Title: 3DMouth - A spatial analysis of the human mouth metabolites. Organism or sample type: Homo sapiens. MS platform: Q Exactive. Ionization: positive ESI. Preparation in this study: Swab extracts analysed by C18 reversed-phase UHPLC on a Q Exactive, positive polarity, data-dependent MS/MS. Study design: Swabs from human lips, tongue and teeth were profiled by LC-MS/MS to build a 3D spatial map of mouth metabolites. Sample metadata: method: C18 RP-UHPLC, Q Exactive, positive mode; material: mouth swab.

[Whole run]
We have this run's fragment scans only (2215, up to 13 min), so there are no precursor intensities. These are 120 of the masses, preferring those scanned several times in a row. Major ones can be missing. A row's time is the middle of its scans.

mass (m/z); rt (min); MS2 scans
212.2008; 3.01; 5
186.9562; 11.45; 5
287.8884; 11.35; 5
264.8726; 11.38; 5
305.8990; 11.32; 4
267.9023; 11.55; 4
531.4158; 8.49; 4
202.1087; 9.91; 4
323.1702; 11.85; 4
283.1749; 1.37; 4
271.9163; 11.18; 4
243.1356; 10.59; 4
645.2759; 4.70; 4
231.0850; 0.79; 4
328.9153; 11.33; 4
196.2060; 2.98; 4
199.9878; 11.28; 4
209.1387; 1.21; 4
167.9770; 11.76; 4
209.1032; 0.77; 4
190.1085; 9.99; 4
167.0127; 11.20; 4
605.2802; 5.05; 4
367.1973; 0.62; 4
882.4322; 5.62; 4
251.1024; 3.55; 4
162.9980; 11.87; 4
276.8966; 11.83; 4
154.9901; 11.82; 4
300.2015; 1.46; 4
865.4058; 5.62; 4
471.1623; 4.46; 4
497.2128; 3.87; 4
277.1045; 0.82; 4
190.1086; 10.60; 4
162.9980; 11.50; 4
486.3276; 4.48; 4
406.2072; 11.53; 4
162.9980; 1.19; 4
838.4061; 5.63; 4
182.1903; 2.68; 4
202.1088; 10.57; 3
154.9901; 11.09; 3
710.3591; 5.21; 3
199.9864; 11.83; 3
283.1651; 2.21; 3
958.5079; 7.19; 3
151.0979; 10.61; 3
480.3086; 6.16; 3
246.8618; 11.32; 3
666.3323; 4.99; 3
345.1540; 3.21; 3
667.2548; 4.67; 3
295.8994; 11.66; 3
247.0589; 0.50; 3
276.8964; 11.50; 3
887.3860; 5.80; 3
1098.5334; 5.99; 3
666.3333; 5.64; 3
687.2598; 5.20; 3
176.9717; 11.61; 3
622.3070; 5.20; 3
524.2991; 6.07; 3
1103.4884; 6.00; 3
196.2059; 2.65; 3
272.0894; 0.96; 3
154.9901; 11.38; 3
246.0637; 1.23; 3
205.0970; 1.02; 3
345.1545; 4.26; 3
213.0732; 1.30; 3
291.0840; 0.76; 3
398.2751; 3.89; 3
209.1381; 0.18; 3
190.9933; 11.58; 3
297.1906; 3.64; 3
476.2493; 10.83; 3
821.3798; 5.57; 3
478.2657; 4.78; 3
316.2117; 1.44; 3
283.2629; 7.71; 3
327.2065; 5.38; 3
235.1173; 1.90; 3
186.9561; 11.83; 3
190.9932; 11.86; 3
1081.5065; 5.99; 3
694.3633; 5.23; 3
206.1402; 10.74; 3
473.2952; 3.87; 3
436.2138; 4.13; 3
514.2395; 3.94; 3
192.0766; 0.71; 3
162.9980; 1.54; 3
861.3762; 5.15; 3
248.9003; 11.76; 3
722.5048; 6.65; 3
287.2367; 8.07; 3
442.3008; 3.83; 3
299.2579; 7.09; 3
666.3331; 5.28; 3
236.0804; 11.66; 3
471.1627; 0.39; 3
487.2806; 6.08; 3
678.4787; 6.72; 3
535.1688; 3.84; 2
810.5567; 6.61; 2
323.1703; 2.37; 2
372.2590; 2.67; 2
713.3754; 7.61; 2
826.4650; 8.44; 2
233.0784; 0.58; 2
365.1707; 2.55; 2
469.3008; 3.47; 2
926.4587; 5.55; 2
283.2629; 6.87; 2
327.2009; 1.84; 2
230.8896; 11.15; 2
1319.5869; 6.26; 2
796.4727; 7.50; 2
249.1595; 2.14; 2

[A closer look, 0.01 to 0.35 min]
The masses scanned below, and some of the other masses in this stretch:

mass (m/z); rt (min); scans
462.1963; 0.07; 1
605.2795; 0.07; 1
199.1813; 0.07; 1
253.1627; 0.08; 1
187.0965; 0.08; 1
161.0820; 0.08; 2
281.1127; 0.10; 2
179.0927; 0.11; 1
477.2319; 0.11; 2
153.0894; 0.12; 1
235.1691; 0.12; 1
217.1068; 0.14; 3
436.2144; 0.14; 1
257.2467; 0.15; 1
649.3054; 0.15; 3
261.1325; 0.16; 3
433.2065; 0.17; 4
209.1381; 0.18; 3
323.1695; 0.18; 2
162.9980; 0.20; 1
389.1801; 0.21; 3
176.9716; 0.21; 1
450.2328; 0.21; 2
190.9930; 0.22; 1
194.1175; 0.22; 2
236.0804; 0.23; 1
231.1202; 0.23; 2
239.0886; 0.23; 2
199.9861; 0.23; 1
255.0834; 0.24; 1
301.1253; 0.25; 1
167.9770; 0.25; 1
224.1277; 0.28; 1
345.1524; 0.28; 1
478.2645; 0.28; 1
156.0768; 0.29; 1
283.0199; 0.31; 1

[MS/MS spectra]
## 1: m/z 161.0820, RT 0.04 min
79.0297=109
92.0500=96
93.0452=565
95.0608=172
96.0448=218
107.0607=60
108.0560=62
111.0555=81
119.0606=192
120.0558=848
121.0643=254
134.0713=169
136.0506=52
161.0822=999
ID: Ion formula C8H9N4+; adduct and structure open.
Assigned peaks: 161.0822 precursor; 134.0713 C7H8N3+ (HCN lost); 121.0643 C6H7N3+•; 120.0558 C6H6N3+ (C2H3N lost); 119.0606 C7H7N2+ (CH2N2 lost); 108.0560 C5H6N3+ (C3H3N lost); 107.0607 C6H7N2+ (C2H2N2 lost); 95.0608 C5H7N2+ (C3H2N2 lost); 93.0452 C5H5N2+ (C3H4N2 lost); 92.0500 C6H6N+ (C2H3N3 lost); 79.0297 C4H3N2+ (C4H6N2 lost)

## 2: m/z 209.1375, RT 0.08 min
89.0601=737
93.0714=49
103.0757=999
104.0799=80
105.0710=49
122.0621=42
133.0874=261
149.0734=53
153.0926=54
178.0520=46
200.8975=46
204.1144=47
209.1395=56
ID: C9H21O5+; most likely C9H20O5 as [M+H]+. No structure assigned. A better scan would help confirm this.
Assigned peaks: 209.1395 precursor; 105.0710 C8H9+; 103.0757 C5H11O2+; 89.0601 C4H9O2+
Ranked candidates for C9H20O5 [M+H]+: COCCOCCOCCOCCO 45%; none of these 55%

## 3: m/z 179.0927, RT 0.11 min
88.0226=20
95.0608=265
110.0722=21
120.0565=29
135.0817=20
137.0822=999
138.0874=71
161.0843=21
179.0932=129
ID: Ion formula C8H11N4O+; adduct and structure open.
Assigned peaks: 179.0932 precursor; 137.0822 C6H9N4+ (C2H2O lost); 95.0608 C5H7N2+ (C3H4N2O lost)

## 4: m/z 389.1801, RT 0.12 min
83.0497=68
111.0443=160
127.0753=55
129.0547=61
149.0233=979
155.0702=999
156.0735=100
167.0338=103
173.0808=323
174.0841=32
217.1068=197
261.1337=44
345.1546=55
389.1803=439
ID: [M+H]+ of C18H28O9; best candidate, uncertain: 1,4,7,14,17-pentaoxacyclotricosane-8,13,18,23-tetrone, O=C1CCCCC(=O)OCCOC(=O)CCCCC(=O)OCCOCCO1.
Assigned peaks: 389.1803 precursor; 345.1546 C16H25O8+ (C2H4O lost); 261.1337 C12H21O6+; 217.1068 C10H17O5+; 173.0808 C8H13O4+; 167.0338 C8H7O4+; 149.0233 C8H5O3+; 129.0547 C6H9O3+; 127.0753 C7H11O2+; 111.0443 C6H7O2+; 83.0497 C5H7O+
Ranked candidates for C18H28O9 [M+H]+: 1,4,7,14,17-pentaoxacyclotricosane-8,13,18,23-tetrone, O=C1CCCCC(=O)OCCOC(=O)CCCCC(=O)OCCOCCO1 65%; none of these 35%

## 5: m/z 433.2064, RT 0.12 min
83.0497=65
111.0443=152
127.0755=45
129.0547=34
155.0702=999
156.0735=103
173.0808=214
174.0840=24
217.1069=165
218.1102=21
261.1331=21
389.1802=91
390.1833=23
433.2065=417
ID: [M+H]+ of C20H32O10; best candidate, uncertain: 1,4,7,14,17,20-hexaoxacyclohexacosane-8,13,21,26-tetrone, O=C1CCCCC(=O)OCCOCCOC(=O)CCCCC(=O)OCCOCCO1. Likely class: Carboxylic acids and derivatives.
Assigned peaks: 433.2065 precursor; 389.1802 C18H29O9+ (C2H4O lost); 217.1069 C10H17O5+; 173.0808 C8H13O4+; 127.0755 C7H11O2+; 111.0443 C6H7O2+; 83.0497 C5H7O+
Ranked candidates for C20H32O10 [M+H]+: 1,4,7,14,17,20-hexaoxacyclohexacosane-8,13,21,26-tetrone, O=C1CCCCC(=O)OCCOCCOC(=O)CCCCC(=O)OCCOCCO1 67%; none of these 33%

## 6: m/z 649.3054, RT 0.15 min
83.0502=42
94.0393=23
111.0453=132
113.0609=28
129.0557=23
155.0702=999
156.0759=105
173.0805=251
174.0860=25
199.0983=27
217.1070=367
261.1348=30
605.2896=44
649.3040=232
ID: Tentative composition C30H49O15+.
Assigned peaks: 649.3040 precursor; 217.1070 C10H17O5+; 173.0805 C8H13O4+; 83.0502 C5H7O+
Ranked candidates for C30H48O15 [M+H]+: O=C1CCCCC(=O)OCCOCCOC(=O)CCCCC(=O)OCCOCCOC(=O)CCCCC(=O)OCCOCCO1 (in silico) 22%; none of these 78%

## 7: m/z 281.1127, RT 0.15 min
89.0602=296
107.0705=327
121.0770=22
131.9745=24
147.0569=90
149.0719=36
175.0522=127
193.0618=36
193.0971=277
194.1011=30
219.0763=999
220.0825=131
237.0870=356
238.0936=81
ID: Formula candidates: C13H17N2O5+ 0.75. Top candidate: [M+H]+ of C13H16N2O5. Under C13H17N2O5+: assigned ions: 237.0870 C11H13N2O4+, 219.0763 C11H11N2O3+, 193.0971 C10H13N2O2+, 107.0705 C4H11O3+, 89.0602 C4H9O2+. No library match.

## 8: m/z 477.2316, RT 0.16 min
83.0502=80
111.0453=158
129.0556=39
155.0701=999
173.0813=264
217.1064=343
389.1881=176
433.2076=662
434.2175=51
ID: Tentative composition C22H37O11+. A better scan would help confirm this.
Assigned peaks: 433.2076 C20H33O10+ (C2H4O lost); 217.1064 C10H17O5+; 173.0813 C8H13O4+; 111.0453 C6H7O2+; 83.0502 C5H7O+
Ranked candidates for C22H36O11 [M+H]+: O=C1CCCCC(=O)OCCOCCOC(=O)CCCCC(=O)OCCOCCOCCO1 (in silico) 12%; none of these 88%

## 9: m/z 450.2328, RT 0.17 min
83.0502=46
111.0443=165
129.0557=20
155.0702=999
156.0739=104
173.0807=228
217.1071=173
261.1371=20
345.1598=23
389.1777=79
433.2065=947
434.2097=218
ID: Likely 1,4,7,14,17,20-hexaoxacyclohexacosane-8,13,21,26-tetrone, O=C1CCCCC(=O)OCCOCCOC(=O)CCCCC(=O)OCCOCCO1 (C20H32O10, [M+NH4]+).
Assigned peaks: 433.2065 C20H33O10+ (NH3 lost); 217.1071 C10H17O5+; 173.0807 C8H13O4+; 111.0443 C6H7O2+; 83.0502 C5H7O+
Ranked candidates for C20H32O10 [M+NH4]+: 1,4,7,14,17,20-hexaoxacyclohexacosane-8,13,21,26-tetrone, O=C1CCCCC(=O)OCCOCCOC(=O)CCCCC(=O)OCCOCCO1 74%; none of these 26%

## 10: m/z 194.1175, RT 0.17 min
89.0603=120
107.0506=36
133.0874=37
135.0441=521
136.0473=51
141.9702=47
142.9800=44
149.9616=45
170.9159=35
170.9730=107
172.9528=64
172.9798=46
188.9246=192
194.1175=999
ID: Ion formula C11H16NO2+; adduct and structure open.
Assigned peaks: 194.1175 precursor; 135.0441 C8H7O2+ (C3H9N lost)

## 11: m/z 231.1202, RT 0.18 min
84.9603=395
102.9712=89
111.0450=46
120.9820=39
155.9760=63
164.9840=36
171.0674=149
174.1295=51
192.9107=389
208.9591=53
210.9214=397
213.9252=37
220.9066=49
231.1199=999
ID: Comes out with scan 2, and the two masses fit one molecule, C9H20O5, as [M+H]+ there and [M+Na]+ here. That would make the ion C9H20NaO5+.

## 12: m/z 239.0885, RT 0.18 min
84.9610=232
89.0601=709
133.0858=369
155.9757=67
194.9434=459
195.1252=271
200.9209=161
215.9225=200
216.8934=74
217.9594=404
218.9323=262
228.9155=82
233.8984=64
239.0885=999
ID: Ion formula C10H16NaO5+; adduct and structure open. Another ion of the same compound would help confirm this.

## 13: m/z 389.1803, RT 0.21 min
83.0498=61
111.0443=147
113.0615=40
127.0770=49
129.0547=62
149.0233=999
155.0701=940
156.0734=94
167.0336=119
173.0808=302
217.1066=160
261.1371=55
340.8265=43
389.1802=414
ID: [M+H]+ of C18H28O9; best candidate, uncertain: 1,4,7,14,17-pentaoxacyclotricosane-8,13,18,23-tetrone, O=C1CCCCC(=O)OCCOC(=O)CCCCC(=O)OCCOCCO1.
Assigned peaks: 389.1802 precursor; 217.1066 C10H17O5+; 173.0808 C8H13O4+; 167.0336 C8H7O4+; 149.0233 C8H5O3+; 129.0547 C6H9O3+; 111.0443 C6H7O2+; 83.0498 C5H7O+
Ranked candidates for C18H28O9 [M+H]+: 1,4,7,14,17-pentaoxacyclotricosane-8,13,18,23-tetrone, O=C1CCCCC(=O)OCCOC(=O)CCCCC(=O)OCCOCCO1 65%; none of these 35%

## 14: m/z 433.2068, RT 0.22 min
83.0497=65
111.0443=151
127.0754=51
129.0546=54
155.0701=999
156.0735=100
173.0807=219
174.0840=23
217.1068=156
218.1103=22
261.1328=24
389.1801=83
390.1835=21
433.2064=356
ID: [M+H]+ of C20H32O10; best candidate, uncertain: 1,4,7,14,17,20-hexaoxacyclohexacosane-8,13,21,26-tetrone, O=C1CCCCC(=O)OCCOCCOC(=O)CCCCC(=O)OCCOCCO1.
Assigned peaks: 433.2064 precursor; 389.1801 C18H29O9+ (C2H4O lost); 217.1068 C10H17O5+; 173.0807 C8H13O4+; 129.0546 C6H9O3+; 127.0754 C7H11O2+; 111.0443 C6H7O2+; 83.0497 C5H7O+
Ranked candidates for C20H32O10 [M+H]+: 1,4,7,14,17,20-hexaoxacyclohexacosane-8,13,21,26-tetrone, O=C1CCCCC(=O)OCCOCCOC(=O)CCCCC(=O)OCCOCCO1 67%; none of these 33%

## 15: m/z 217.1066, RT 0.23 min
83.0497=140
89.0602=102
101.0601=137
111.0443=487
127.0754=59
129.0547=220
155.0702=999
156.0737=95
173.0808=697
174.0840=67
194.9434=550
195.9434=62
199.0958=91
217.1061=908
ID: [M+H]+ of C10H16O5; best candidate, uncertain: Lactone G (AA-DEG), O=C1CCCCC(=O)OCCOCCO1.
Assigned peaks: 217.1061 precursor; 173.0808 C8H13O4+ (C2H4O lost); 129.0547 C6H9O3+ (C4H8O2 lost); 127.0754 C7H11O2+ (C3H6O3 lost); 111.0443 C6H7O2+; 101.0601 C5H9O2+; 89.0602 C4H9O2+; 83.0497 C5H7O+
Ranked candidates for C10H16O5 [M+H]+: Lactone G (AA-DEG), O=C1CCCCC(=O)OCCOCCO1 62%; none of these 38%

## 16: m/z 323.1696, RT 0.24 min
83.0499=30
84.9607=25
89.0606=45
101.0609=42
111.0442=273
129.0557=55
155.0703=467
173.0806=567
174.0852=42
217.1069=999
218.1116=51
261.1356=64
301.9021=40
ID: Ion formula C14H27O8+; adduct and structure open.
Assigned peaks: 217.1069 C10H17O5+; 173.0806 C8H13O4+; 129.0557 C6H9O3+; 111.0442 C6H7O2+; 101.0609 C5H9O2+; 89.0606 C4H9O2+

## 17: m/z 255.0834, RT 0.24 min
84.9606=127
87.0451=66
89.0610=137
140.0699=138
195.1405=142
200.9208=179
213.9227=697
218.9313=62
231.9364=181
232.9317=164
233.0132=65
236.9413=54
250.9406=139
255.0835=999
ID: Tentative composition C10H16NaO6+. Another ion of the same compound would help confirm this. Much of the strong signal is not assigned to this ion.

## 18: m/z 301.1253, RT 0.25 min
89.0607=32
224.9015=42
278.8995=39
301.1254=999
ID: Tentative composition C12H22NaO7+. A better scan would help confirm this.

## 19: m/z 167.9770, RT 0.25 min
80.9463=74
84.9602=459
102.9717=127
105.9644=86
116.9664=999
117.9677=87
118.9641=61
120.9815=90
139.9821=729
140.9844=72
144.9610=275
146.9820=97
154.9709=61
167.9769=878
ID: Reads as inorganic or metal-containing ion.

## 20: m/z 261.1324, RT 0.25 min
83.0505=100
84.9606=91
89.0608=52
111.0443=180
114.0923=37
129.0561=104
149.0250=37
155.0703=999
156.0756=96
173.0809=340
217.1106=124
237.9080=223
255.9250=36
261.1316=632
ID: Likely magnesium adduct ion: MgC12H19N3O2+.

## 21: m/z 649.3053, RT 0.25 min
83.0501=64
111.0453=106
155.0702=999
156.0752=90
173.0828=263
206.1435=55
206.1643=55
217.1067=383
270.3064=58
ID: Tentative composition C30H49O15+.
Assigned peaks: 217.1067 C10H17O5+; 111.0453 C6H7O2+; 83.0501 C5H7O+
Ranked candidates for C30H48O15 [M+H]+: O=C1CCCCC(=O)OCCOCCOC(=O)CCCCC(=O)OCCOCCOC(=O)CCCCC(=O)OCCOCCO1 (in silico) 22%; none of these 78%

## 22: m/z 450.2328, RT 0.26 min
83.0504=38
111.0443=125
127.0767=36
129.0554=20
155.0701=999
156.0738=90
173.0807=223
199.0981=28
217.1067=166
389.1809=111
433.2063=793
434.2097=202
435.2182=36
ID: Likely 1,4,7,14,17,20-hexaoxacyclohexacosane-8,13,21,26-tetrone, O=C1CCCCC(=O)OCCOCCOC(=O)CCCCC(=O)OCCOCCO1 (C20H32O10, [M+NH4]+).
Assigned peaks: 433.2063 C20H33O10+ (NH3 lost); 389.1809 C18H29O9+ (C2H7NO lost); 217.1067 C10H17O5+; 173.0807 C8H13O4+; 111.0443 C6H7O2+
Ranked candidates for C20H32O10 [M+NH4]+: 1,4,7,14,17,20-hexaoxacyclohexacosane-8,13,21,26-tetrone, O=C1CCCCC(=O)OCCOCCOC(=O)CCCCC(=O)OCCOCCO1 74%; none of these 26%

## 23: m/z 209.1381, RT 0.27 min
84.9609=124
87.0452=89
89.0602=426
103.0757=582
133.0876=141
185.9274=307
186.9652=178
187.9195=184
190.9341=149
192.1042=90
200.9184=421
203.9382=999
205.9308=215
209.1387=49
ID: Ion formula C9H21O5+; adduct and structure open. Much of the strong signal is not assigned to this ion.

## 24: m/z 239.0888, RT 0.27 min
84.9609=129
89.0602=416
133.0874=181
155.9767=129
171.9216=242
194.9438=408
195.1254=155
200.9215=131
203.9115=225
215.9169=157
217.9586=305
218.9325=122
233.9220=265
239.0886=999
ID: Tentative composition C10H16NaO5+. Another ion of the same compound would help confirm this. Much of the strong signal is not assigned to this ion.

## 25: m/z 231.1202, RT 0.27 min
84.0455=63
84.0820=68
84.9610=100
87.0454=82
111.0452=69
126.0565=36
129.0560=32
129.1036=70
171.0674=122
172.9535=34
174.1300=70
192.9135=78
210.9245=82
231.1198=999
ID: Elutes with scan 2, and the two masses fit one molecule, C9H20O5, as [M+H]+ there and [M+Na]+ here. Without that clue: No formula scored well. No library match.

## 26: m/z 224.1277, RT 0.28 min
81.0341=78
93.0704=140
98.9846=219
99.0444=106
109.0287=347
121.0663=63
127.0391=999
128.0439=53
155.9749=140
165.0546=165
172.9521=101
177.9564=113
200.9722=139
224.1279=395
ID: Tentative composition C12H18NO3+.
Assigned peaks: 224.1279 precursor; 165.0546 C9H9O3+ (C3H9N lost); 127.0391 C6H7O3+ (C6H11N lost); 109.0287 C6H5O2+; 99.0444 C5H7O2+; 93.0704 C7H9+; 81.0341 C5H5O+

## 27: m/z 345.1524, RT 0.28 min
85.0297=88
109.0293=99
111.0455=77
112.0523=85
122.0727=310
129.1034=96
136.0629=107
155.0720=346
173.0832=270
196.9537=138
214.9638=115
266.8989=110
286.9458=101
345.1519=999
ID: Low-mass fragments fit 129.1034 C6H13N2O+, 109.0293 C6H5O2+. No formula scored well. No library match.

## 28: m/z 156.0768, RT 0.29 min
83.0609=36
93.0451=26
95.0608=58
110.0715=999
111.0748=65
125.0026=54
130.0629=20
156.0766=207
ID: Likely histidine, NC(Cc1c[nH]cn1)C(=O)O (C6H9N3O2, [M+H]+). Likely class: Carboxylic acids and derivatives.
Assigned peaks: 156.0766 precursor; 110.0715 C5H8N3+ histidine immonium; 95.0608 C5H7N2+ (CH3NO2 lost)
Ranked candidates for C6H9N3O2 [M+H]+: histidine, NC(Cc1c[nH]cn1)C(=O)O 78%; none of these 22%

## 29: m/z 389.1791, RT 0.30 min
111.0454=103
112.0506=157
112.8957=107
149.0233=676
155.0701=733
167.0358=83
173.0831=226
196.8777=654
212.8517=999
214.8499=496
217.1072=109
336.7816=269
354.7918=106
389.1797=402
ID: Tentative composition C18H29O9+. A better scan would help confirm this. Much of the strong signal is not assigned to this ion.

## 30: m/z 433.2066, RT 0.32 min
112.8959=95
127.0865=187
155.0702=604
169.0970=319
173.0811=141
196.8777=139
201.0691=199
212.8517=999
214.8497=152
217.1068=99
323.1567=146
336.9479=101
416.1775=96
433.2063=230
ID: Tentative composition C20H33O10+. A better scan would help confirm this. Much of the strong signal is not assigned to this ion.

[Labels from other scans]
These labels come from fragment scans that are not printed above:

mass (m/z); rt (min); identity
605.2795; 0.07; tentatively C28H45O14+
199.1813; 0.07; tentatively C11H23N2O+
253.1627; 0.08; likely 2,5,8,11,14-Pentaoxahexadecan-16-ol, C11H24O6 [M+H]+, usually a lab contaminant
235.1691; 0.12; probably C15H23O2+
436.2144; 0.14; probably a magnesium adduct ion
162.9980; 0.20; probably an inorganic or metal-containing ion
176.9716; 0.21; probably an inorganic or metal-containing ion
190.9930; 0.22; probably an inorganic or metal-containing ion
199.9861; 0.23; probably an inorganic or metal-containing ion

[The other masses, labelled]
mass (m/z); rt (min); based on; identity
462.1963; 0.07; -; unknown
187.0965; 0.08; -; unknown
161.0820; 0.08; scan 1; C8H9N4+
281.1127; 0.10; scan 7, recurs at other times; unknown (perhaps background, or a peak's tail)
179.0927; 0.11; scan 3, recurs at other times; C8H11N4O+ (perhaps background, or a peak's tail)
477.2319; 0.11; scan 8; tentatively C22H37O11+
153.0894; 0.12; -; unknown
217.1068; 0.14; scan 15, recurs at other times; tentatively Lactone G (AA-DEG), C10H16O5 [M+H]+, usually a lab contaminant (perhaps background, or a peak's tail)
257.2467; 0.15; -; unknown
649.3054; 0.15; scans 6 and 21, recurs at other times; tentatively C30H49O15+ (perhaps background, or a peak's tail)
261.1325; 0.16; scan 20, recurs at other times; probably a magnesium adduct ion (perhaps background, or a peak's tail)
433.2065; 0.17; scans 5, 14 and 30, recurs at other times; tentatively 1,4,7,14,17,20-hexaoxacyclohexacosane-8,13,21,26-tetrone, C20H32O10 [M+H]+, usually a lab contaminant (perhaps background, or a peak's tail)
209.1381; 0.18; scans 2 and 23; probably C9H20O5 [M+H]+
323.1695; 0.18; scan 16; C14H27O8+
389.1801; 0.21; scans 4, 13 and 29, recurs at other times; tentatively 1,4,7,14,17-pentaoxacyclotricosane-8,13,18,23-tetrone, C18H28O9 [M+H]+, usually a lab contaminant (perhaps background, or a peak's tail)
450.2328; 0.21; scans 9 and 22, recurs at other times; likely 1,4,7,14,17,20-hexaoxacyclohexacosane-8,13,21,26-tetrone, C20H32O10 [M+NH4]+, usually a lab contaminant (perhaps background, or a peak's tail)
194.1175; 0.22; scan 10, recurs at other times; C11H16NO2+ (perhaps background, or a peak's tail)
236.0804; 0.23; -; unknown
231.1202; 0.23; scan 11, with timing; probably [M+Na]+ of the molecule that gives 209.1381 (C9H20O5)
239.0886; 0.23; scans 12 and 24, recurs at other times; probably C10H16NaO5+ (perhaps background, or a peak's tail)
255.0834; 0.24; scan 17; tentatively C10H16NaO6+ (the spectrum may be mixed)
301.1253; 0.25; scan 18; tentatively C12H22NaO7+
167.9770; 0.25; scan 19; probably an inorganic or metal-containing ion
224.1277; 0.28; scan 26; tentatively C12H18NO3+
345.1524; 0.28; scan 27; unknown
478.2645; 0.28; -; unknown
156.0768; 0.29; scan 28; likely histidine, C6H9N3O2 [M+H]+
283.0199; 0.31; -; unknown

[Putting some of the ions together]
- At 0.18 min, 2 masses probably come from one molecule, C9H20O5: 209.1381 [M+H]+ and 231.1202 [M+Na]+.